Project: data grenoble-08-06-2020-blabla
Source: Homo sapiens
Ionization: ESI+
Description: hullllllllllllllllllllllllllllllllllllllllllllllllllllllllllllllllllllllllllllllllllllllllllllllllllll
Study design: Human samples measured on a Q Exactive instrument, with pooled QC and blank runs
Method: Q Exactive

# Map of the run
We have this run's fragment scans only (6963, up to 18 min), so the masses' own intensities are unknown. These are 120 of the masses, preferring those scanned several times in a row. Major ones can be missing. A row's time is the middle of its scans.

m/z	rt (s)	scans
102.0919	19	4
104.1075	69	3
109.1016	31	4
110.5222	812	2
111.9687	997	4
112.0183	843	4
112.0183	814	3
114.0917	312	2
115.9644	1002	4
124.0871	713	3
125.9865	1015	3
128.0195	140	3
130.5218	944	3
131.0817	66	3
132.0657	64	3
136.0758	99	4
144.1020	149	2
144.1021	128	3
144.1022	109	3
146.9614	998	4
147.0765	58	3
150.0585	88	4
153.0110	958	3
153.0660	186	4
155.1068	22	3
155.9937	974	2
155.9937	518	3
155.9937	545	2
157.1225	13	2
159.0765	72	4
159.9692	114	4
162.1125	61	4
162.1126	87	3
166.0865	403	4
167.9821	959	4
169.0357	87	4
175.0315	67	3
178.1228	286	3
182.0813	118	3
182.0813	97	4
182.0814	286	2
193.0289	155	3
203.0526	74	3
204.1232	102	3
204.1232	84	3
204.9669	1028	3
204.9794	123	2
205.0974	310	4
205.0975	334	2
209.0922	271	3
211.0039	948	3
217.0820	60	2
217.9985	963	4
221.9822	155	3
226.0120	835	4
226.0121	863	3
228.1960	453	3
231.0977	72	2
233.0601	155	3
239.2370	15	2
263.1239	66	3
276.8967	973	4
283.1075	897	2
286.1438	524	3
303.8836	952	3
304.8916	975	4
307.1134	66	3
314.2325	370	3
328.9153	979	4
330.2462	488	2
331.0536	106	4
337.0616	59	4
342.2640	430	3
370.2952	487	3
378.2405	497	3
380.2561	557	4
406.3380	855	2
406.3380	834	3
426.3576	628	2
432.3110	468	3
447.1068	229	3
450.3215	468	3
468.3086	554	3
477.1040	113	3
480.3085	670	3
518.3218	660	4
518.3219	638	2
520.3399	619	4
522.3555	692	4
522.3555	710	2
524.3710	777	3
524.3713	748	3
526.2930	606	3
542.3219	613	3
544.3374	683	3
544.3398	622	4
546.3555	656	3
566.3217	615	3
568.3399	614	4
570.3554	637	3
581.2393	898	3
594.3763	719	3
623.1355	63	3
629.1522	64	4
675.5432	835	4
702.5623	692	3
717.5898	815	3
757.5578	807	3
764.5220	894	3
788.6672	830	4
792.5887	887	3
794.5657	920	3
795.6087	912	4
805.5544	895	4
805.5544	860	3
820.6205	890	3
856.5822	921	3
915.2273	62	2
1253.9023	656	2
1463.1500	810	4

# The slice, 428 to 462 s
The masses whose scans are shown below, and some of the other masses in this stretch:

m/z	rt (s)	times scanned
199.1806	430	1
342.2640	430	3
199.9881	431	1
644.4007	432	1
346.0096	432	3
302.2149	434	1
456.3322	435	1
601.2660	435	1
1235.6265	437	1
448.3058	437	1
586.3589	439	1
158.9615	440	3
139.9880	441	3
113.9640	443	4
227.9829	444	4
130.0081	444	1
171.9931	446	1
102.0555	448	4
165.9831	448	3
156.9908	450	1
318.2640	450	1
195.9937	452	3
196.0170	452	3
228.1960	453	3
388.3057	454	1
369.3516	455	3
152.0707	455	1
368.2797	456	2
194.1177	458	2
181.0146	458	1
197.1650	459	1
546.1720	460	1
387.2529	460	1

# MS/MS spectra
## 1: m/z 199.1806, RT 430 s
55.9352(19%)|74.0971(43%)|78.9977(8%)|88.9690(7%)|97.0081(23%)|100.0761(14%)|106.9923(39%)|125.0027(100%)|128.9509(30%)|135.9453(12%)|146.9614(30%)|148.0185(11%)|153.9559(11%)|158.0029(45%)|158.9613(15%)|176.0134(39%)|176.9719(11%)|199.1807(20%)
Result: Best ion formula, uncertain: C11H23N2O+. This spectrum alone may not be enough to confirm it. Some main peaks are unassigned, so the spectrum may be mixed.

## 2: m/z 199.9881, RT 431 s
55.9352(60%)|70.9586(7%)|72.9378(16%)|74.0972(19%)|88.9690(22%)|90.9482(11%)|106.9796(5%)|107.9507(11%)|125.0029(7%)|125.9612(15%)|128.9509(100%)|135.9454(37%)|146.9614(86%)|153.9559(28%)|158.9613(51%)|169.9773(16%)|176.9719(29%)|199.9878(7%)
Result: Likely inorganic or metal-containing ion.

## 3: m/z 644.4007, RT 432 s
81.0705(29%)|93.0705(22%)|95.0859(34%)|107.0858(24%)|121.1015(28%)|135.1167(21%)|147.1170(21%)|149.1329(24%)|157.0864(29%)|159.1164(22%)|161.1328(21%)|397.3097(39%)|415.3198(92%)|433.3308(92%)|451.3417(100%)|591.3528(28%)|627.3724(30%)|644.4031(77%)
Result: Ion C33H58NO11+, likely [M+NH4]+ of C33H54O11; structure open. Class: Steroids and steroid derivatives.
Peak assignments:
81.0705: C6H9+
93.0705: C7H9+
95.0859: C7H11+
107.0858: C8H11+
121.1015: C9H13+
135.1167: C10H15+
147.1170: C11H15+
149.1329: C11H17+
157.0864: C8H13O3+
161.1328: C12H17+
644.4031: C33H58NO11+ (precursor)

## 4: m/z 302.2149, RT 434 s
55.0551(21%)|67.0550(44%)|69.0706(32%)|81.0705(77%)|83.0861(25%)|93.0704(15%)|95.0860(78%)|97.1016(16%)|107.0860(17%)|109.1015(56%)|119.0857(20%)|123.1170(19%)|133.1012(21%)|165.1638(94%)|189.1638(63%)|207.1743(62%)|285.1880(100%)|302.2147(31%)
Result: Best ion formula, uncertain: C16H32NO2S+.
Peak assignments:
55.0551: C4H7+
67.0550: C5H7+
69.0706: C5H9+
81.0705: C6H9+
83.0861: C6H11+
93.0704: C7H9+
95.0860: C7H11+
97.1016: C7H13+
107.0860: C8H11+
109.1015: C8H13+
119.0857: C9H11+
123.1170: C9H15+
133.1012: C10H13+
165.1638: C12H21+
189.1638: C14H21+
207.1743: C14H23O+
302.2147: C16H32NO2S+ (precursor)

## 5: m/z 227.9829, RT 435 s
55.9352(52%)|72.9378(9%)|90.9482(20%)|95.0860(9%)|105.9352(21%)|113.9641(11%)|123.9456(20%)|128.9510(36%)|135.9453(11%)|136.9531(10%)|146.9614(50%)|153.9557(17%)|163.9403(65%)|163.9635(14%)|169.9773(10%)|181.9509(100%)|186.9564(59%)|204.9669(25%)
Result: Likely inorganic or metal-containing ion.

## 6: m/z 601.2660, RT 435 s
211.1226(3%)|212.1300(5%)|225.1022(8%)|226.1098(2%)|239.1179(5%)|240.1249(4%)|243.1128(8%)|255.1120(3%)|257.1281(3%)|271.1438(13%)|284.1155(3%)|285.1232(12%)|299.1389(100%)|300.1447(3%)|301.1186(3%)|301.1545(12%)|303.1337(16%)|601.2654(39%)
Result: Ion formula C33H37N4O7+; adduct and structure open.

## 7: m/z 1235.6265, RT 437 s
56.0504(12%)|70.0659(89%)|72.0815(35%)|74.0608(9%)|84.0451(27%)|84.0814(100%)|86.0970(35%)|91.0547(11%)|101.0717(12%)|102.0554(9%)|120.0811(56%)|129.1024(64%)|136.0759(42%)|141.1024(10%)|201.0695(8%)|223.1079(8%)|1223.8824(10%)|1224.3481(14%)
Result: Low-mass fragments fit 141.1024 C7H13N2O+, 136.0759 C8H10NO+, 129.1024 C6H13N2O+, 120.0811 C8H10N+, 102.0554 C4H8NO2+, 101.0717 C4H9N2O+, 91.0547 C7H7+, 86.0970 C5H12N+, 84.0814 C5H10N+, 84.0451 C4H6NO+, 74.0608 C3H8NO+, 72.0815 C4H10N+, 70.0659 C4H8N+. Often a marker: 136.0759 (tyrosine immonium), 120.0811 (phenylalanine immonium), 86.0970 (leucine or isoleucine immonium); isomers are possible.

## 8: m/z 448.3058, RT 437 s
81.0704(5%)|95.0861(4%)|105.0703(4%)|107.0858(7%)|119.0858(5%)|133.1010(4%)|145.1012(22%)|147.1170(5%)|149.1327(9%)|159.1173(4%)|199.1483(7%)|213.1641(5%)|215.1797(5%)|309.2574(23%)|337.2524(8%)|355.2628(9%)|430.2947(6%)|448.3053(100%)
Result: Ion C26H42NO5+, likely [M+H]+ of C26H41NO5; structure open. Class: Steroids and steroid derivatives.
Peak assignments:
81.0704: C6H9+
95.0861: C7H11+
105.0703: C8H9+
107.0858: C8H11+
119.0858: C9H11+
133.1010: C10H13+
145.1012: C11H13+
147.1170: C11H15+
149.1327: C11H17+
159.1173: C12H15+
199.1483: C15H19+
213.1641: C16H21+
215.1797: C16H23+
448.3053: C26H42NO5+ (precursor)
Possible structures for C26H41NO5 [M+H]+ (probability):
0.14 CC(CCC(=O)NCC(=O)O)C1CCC2C3CCC4CC(O)CCC4(C)C3CC(=O)C12C (in silico)
0.03 CC(CCC(=O)O)C1CCC2C3CCC4CC(NCC(=O)O)CCC4(C)C3CC(=O)C12C (in silico)
0.83 not listed

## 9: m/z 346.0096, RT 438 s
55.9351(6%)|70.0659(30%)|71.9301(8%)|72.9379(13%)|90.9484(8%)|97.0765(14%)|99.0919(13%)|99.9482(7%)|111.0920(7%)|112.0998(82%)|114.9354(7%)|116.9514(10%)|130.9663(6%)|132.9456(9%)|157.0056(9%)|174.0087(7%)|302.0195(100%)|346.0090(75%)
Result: Probably not a sample metabolite as such: iron adduct ion, FeC10H14N2O8+.

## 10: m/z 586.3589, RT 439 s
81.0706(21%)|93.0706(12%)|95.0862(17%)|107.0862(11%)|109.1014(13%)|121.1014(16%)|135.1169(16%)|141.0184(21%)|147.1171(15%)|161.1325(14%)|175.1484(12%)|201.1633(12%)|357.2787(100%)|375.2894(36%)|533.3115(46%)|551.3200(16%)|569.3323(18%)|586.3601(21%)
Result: Ion formula C30H52NO10+; adduct and structure open. Class: Steroids and steroid derivatives.
Peak assignments:
81.0706: C6H9+
93.0706: C7H9+
95.0862: C7H11+
107.0862: C8H11+
109.1014: C8H13+
121.1014: C9H13+
135.1169: C10H15+
141.0184: C6H5O4+
147.1171: C11H15+
161.1325: C12H17+
175.1484: C13H19+
533.3115: C30H45O8+ (loss of 2 H2O + NH3)
586.3601: C30H52NO10+ (precursor)

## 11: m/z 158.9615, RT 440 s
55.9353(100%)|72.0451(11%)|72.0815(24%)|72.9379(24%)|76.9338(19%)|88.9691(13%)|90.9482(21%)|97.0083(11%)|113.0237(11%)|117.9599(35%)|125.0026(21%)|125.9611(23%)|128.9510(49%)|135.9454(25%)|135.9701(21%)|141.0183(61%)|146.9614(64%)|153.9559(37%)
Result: Likely salt cluster ion.

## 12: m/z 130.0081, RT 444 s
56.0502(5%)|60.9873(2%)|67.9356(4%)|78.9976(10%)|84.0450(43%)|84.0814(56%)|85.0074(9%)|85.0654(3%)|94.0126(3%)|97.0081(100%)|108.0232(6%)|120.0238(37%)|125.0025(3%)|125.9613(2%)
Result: Probably not a sample metabolite as such: aluminium adduct ion, AlC3H5NO3+.

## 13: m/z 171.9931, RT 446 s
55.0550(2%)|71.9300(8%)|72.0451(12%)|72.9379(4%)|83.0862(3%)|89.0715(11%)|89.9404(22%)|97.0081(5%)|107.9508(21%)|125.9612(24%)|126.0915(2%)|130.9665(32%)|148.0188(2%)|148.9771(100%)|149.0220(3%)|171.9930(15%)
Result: Likely inorganic or metal-containing ion.

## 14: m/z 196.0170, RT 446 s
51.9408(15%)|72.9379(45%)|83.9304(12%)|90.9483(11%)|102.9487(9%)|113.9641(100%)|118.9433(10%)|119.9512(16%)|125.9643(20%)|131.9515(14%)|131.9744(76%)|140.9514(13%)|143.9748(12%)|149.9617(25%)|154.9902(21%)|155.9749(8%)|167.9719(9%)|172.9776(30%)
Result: Likely inorganic or metal-containing ion.

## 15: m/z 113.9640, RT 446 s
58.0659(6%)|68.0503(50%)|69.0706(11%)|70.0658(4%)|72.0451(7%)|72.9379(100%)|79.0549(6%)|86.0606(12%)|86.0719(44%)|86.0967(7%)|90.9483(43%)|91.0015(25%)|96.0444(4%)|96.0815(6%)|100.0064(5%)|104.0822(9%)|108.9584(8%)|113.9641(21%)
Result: Probably not a sample metabolite as such: iron adduct ion, FeC2H4NO+.

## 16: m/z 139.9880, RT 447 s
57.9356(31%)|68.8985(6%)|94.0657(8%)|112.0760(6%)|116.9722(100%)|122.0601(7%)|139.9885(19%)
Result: Likely inorganic or metal-containing ion.

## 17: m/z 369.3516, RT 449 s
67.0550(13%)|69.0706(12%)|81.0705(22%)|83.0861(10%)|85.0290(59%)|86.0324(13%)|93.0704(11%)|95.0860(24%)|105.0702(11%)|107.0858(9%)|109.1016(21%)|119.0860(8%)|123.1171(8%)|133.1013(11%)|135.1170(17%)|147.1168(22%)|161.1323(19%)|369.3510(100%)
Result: Ion formula C27H45+; adduct and structure open. Class: Steroids and steroid derivatives.
Peak assignments:
67.0550: C5H7+
69.0706: C5H9+
81.0705: C6H9+
83.0861: C6H11+
93.0704: C7H9+
95.0860: C7H11+
105.0702: C8H9+
107.0858: C8H11+
109.1016: C8H13+
119.0860: C9H11+
123.1171: C9H15+
133.1013: C10H13+
135.1170: C10H15+
147.1168: C11H15+
161.1323: C12H17+
369.3510: C27H45+ (precursor)
Possible structures (probability):
0.18 Cholestan-3-One, CC(C)CCCC(C)C1CCC2C3CCC4CC(=O)CCC4(C)C3CCC12C as [M+H-H2O]+
0.07 5-beta-cholestan-3-beta,6-beta-diol, CC(C)CCCC(C)C1CCC2C3CC(O)C4CC(O)CCC4(C)C3CCC12C as [M+H-2H2O]+
0.06 5beta-cholestane-3alpha,7alpha-diol, CC(C)CCCC(C)C1CCC2C3C(O)CC4CC(O)CCC4(C)C3CCC12C as [M+H-2H2O]+
0.06 5alpha-Hydroxycholesterol, CC(C)CCCC(C)C1CCC2C3CCC4(O)CC(O)CCC4(C)C3CCC12C as [M+H-2H2O]+
0.05 CC(C)CCCC(C)C1CCC2C3CCC4CC(O)CC(O)C4(C)C3CCC12C as [M+H-2H2O]+
0.58 not listed

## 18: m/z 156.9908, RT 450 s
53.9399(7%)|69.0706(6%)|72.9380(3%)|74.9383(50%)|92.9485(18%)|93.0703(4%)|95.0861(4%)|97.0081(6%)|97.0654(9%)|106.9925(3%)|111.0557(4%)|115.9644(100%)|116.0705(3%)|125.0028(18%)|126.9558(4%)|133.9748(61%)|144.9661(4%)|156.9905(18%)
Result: Likely inorganic or metal-containing ion.

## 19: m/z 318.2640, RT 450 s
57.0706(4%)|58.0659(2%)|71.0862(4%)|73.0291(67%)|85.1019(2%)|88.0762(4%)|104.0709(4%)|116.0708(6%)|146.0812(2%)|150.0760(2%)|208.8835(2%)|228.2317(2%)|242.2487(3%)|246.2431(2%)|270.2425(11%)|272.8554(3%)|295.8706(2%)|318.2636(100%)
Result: Best ion formula, uncertain: C17H36NO4+.
Peak assignments:
57.0706: C4H9+
71.0862: C5H11+
73.0291: C3H5O2+
88.0762: C4H10NO+
104.0709: C4H10NO2+
116.0708: C5H10NO2+
318.2636: C17H36NO4+ (precursor)

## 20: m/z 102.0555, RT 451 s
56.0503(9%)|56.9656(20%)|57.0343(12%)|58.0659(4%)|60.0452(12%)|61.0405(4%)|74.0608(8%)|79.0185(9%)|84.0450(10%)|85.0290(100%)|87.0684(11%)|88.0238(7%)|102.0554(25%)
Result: Ion C4H8NO2+, likely [M+H]+ of C4H7NO2; structure open.
Peak assignments:
56.0503: C3H6N+ (loss of CH2O2)
57.0343: C3H5O+ (loss of CH3NO)
60.0452: C2H6NO+ (loss of C2H2O)
74.0608: C3H8NO+ (loss of CO)
84.0450: C4H6NO+ (loss of H2O)
85.0290: C4H5O2+ (loss of NH3)
102.0554: C4H8NO2+ (precursor)
Possible structures for C4H7NO2 [M+H]+ (probability):
0.27 Acetoacetamide, CC(=O)CC(N)=O
0.73 not listed

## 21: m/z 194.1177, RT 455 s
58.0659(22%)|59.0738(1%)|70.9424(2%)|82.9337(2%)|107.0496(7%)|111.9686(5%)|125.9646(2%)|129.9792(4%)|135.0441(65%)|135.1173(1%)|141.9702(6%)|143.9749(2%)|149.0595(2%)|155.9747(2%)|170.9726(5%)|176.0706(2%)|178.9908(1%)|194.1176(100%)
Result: Ion C11H16NO2+, likely [M+H]+ of C11H15NO2; structure open. This scan alone may not settle the call.
Peak assignments:
58.0659: C3H8N+
107.0496: C7H7O+ (loss of C4H9NO)
135.0441: C8H7O2+ (loss of C3H9N)
194.1176: C11H16NO2+ (precursor)
Possible structures for C11H15NO2 [M+H]+ (probability):
0.16 Butyl 4-aminobenzoate, CCCCOC(=O)c1ccc(N)cc1
0.03 pentyl pyridine-4-carboxylate, CCCCCOC(=O)c1ccncc1
0.81 not listed

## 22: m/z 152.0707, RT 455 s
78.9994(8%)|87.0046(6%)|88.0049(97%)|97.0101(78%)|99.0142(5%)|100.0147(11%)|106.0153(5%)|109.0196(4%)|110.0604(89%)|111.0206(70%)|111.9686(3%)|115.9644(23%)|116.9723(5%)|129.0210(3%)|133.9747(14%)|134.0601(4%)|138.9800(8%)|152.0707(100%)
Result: Ion formula C8H10NO2+; adduct and structure open. Some main peaks are unassigned, so the spectrum may be mixed.

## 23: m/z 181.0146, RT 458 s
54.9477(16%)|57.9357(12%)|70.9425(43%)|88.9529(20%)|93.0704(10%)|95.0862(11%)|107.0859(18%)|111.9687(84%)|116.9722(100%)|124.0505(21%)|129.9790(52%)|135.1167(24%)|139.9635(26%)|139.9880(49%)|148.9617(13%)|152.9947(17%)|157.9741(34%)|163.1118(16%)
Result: Likely inorganic or metal-containing ion.

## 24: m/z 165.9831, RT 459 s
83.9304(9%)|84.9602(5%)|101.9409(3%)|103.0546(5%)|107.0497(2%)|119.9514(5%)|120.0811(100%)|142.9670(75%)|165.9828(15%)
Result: Probably not a sample metabolite as such: chromium adduct ion, CrC4H6N2O2+.

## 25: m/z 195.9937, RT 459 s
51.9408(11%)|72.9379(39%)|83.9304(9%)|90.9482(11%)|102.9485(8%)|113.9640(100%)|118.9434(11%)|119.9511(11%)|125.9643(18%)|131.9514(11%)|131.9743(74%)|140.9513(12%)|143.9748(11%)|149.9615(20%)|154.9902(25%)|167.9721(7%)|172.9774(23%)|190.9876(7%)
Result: Likely inorganic or metal-containing ion.

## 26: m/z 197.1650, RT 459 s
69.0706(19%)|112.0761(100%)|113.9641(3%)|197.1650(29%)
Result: Likely di(piperidin-1-yl)methanone, O=C(N1CCCCC1)N1CCCCC1 (C11H20N2O, [M+H]+).
Peak assignments:
69.0706: C5H9+
112.0761: C6H10NO+ (*C(=O)N1CCCCC1)
197.1650: C11H21N2O+ (precursor)
Possible structures for C11H20N2O [M+H]+ (probability):
0.72 di(piperidin-1-yl)methanone, O=C(N1CCCCC1)N1CCCCC1
0.28 not listed

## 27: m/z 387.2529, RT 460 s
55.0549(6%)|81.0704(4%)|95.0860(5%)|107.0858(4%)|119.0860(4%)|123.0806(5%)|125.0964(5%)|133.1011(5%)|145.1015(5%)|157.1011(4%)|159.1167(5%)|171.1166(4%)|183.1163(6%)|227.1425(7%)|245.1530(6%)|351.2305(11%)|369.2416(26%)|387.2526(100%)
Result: Ion formula C24H35O4+; adduct and structure open. Class: Steroids and steroid derivatives.
Peak assignments:
55.0549: C4H7+
81.0704: C6H9+
95.0860: C7H11+
107.0858: C8H11+
119.0860: C9H11+
123.0806: C8H11O+
125.0964: C8H13O+
133.1011: C10H13+
145.1015: C11H13+
157.1011: C12H13+
159.1167: C12H15+
171.1166: C13H15+
387.2526: C24H35O4+ (precursor)
Possible structures for C24H34O4 [M+H]+ (probability):
0.07 Bufalin, CC12CCC(O)CC1CCC1C2CCC2(C)C(c3ccc(=O)oc3)CCC12O
0.06 1,7-Dioxo-5beta-chol-2-en-24-oic acid, CC(CCC(=O)O)C1CCC2C3C(=O)CC4CC=CC(=O)C4(C)C3CCC12C
0.87 not listed

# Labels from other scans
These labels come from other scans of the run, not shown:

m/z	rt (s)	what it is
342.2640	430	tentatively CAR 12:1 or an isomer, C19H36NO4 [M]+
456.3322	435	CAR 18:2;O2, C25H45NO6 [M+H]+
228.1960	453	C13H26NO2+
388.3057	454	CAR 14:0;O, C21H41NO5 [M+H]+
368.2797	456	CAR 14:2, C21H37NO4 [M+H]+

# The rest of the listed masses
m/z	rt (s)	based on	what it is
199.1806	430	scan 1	tentatively C11H23N2O+ (the spectrum may be mixed)
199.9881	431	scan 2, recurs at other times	probably an inorganic or metal-containing ion (perhaps background, or a peak's tail)
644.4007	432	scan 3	probably C33H54O11 [M+NH4]+
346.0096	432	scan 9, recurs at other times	probably an iron adduct ion (perhaps background, or a peak's tail)
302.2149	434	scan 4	tentatively C16H32NO2S+
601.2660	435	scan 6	probably C33H37N4O7+
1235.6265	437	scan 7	unknown
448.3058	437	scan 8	probably C26H41NO5 [M+H]+
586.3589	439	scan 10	C30H52NO10+
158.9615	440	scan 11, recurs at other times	probably a salt cluster ion (perhaps background, or a peak's tail)
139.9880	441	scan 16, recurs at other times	probably an inorganic or metal-containing ion (perhaps background, or a peak's tail)
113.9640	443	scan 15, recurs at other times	probably an iron adduct ion (perhaps background, or a peak's tail)
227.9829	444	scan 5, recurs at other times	probably an inorganic or metal-containing ion (perhaps background, or a peak's tail)
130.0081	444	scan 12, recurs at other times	probably an aluminium adduct ion (perhaps background, or a peak's tail)
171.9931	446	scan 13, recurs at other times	probably an inorganic or metal-containing ion (perhaps background, or a peak's tail)
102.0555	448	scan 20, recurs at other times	probably C4H7NO2 [M+H]+ (perhaps background, or a peak's tail)
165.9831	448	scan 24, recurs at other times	probably a chromium adduct ion (perhaps background, or a peak's tail)
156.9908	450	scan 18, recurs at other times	probably an inorganic or metal-containing ion (perhaps background, or a peak's tail)
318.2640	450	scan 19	tentatively C17H36NO4+
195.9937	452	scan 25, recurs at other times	probably an inorganic or metal-containing ion (perhaps background, or a peak's tail)
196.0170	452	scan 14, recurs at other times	probably an inorganic or metal-containing ion (perhaps background, or a peak's tail)
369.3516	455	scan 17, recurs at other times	C27H45+ (perhaps background, or a peak's tail)
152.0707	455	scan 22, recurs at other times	probably C8H10NO2+ (the spectrum may be mixed) (perhaps background, or a peak's tail)
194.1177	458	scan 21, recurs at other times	probably C11H15NO2 [M+H]+ (perhaps background, or a peak's tail)
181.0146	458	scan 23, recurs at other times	probably an inorganic or metal-containing ion (perhaps background, or a peak's tail)
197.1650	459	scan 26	likely di(piperidin-1-yl)methanone, C11H20N2O [M+H]+, usually a lab contaminant
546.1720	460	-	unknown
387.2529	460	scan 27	C24H35O4+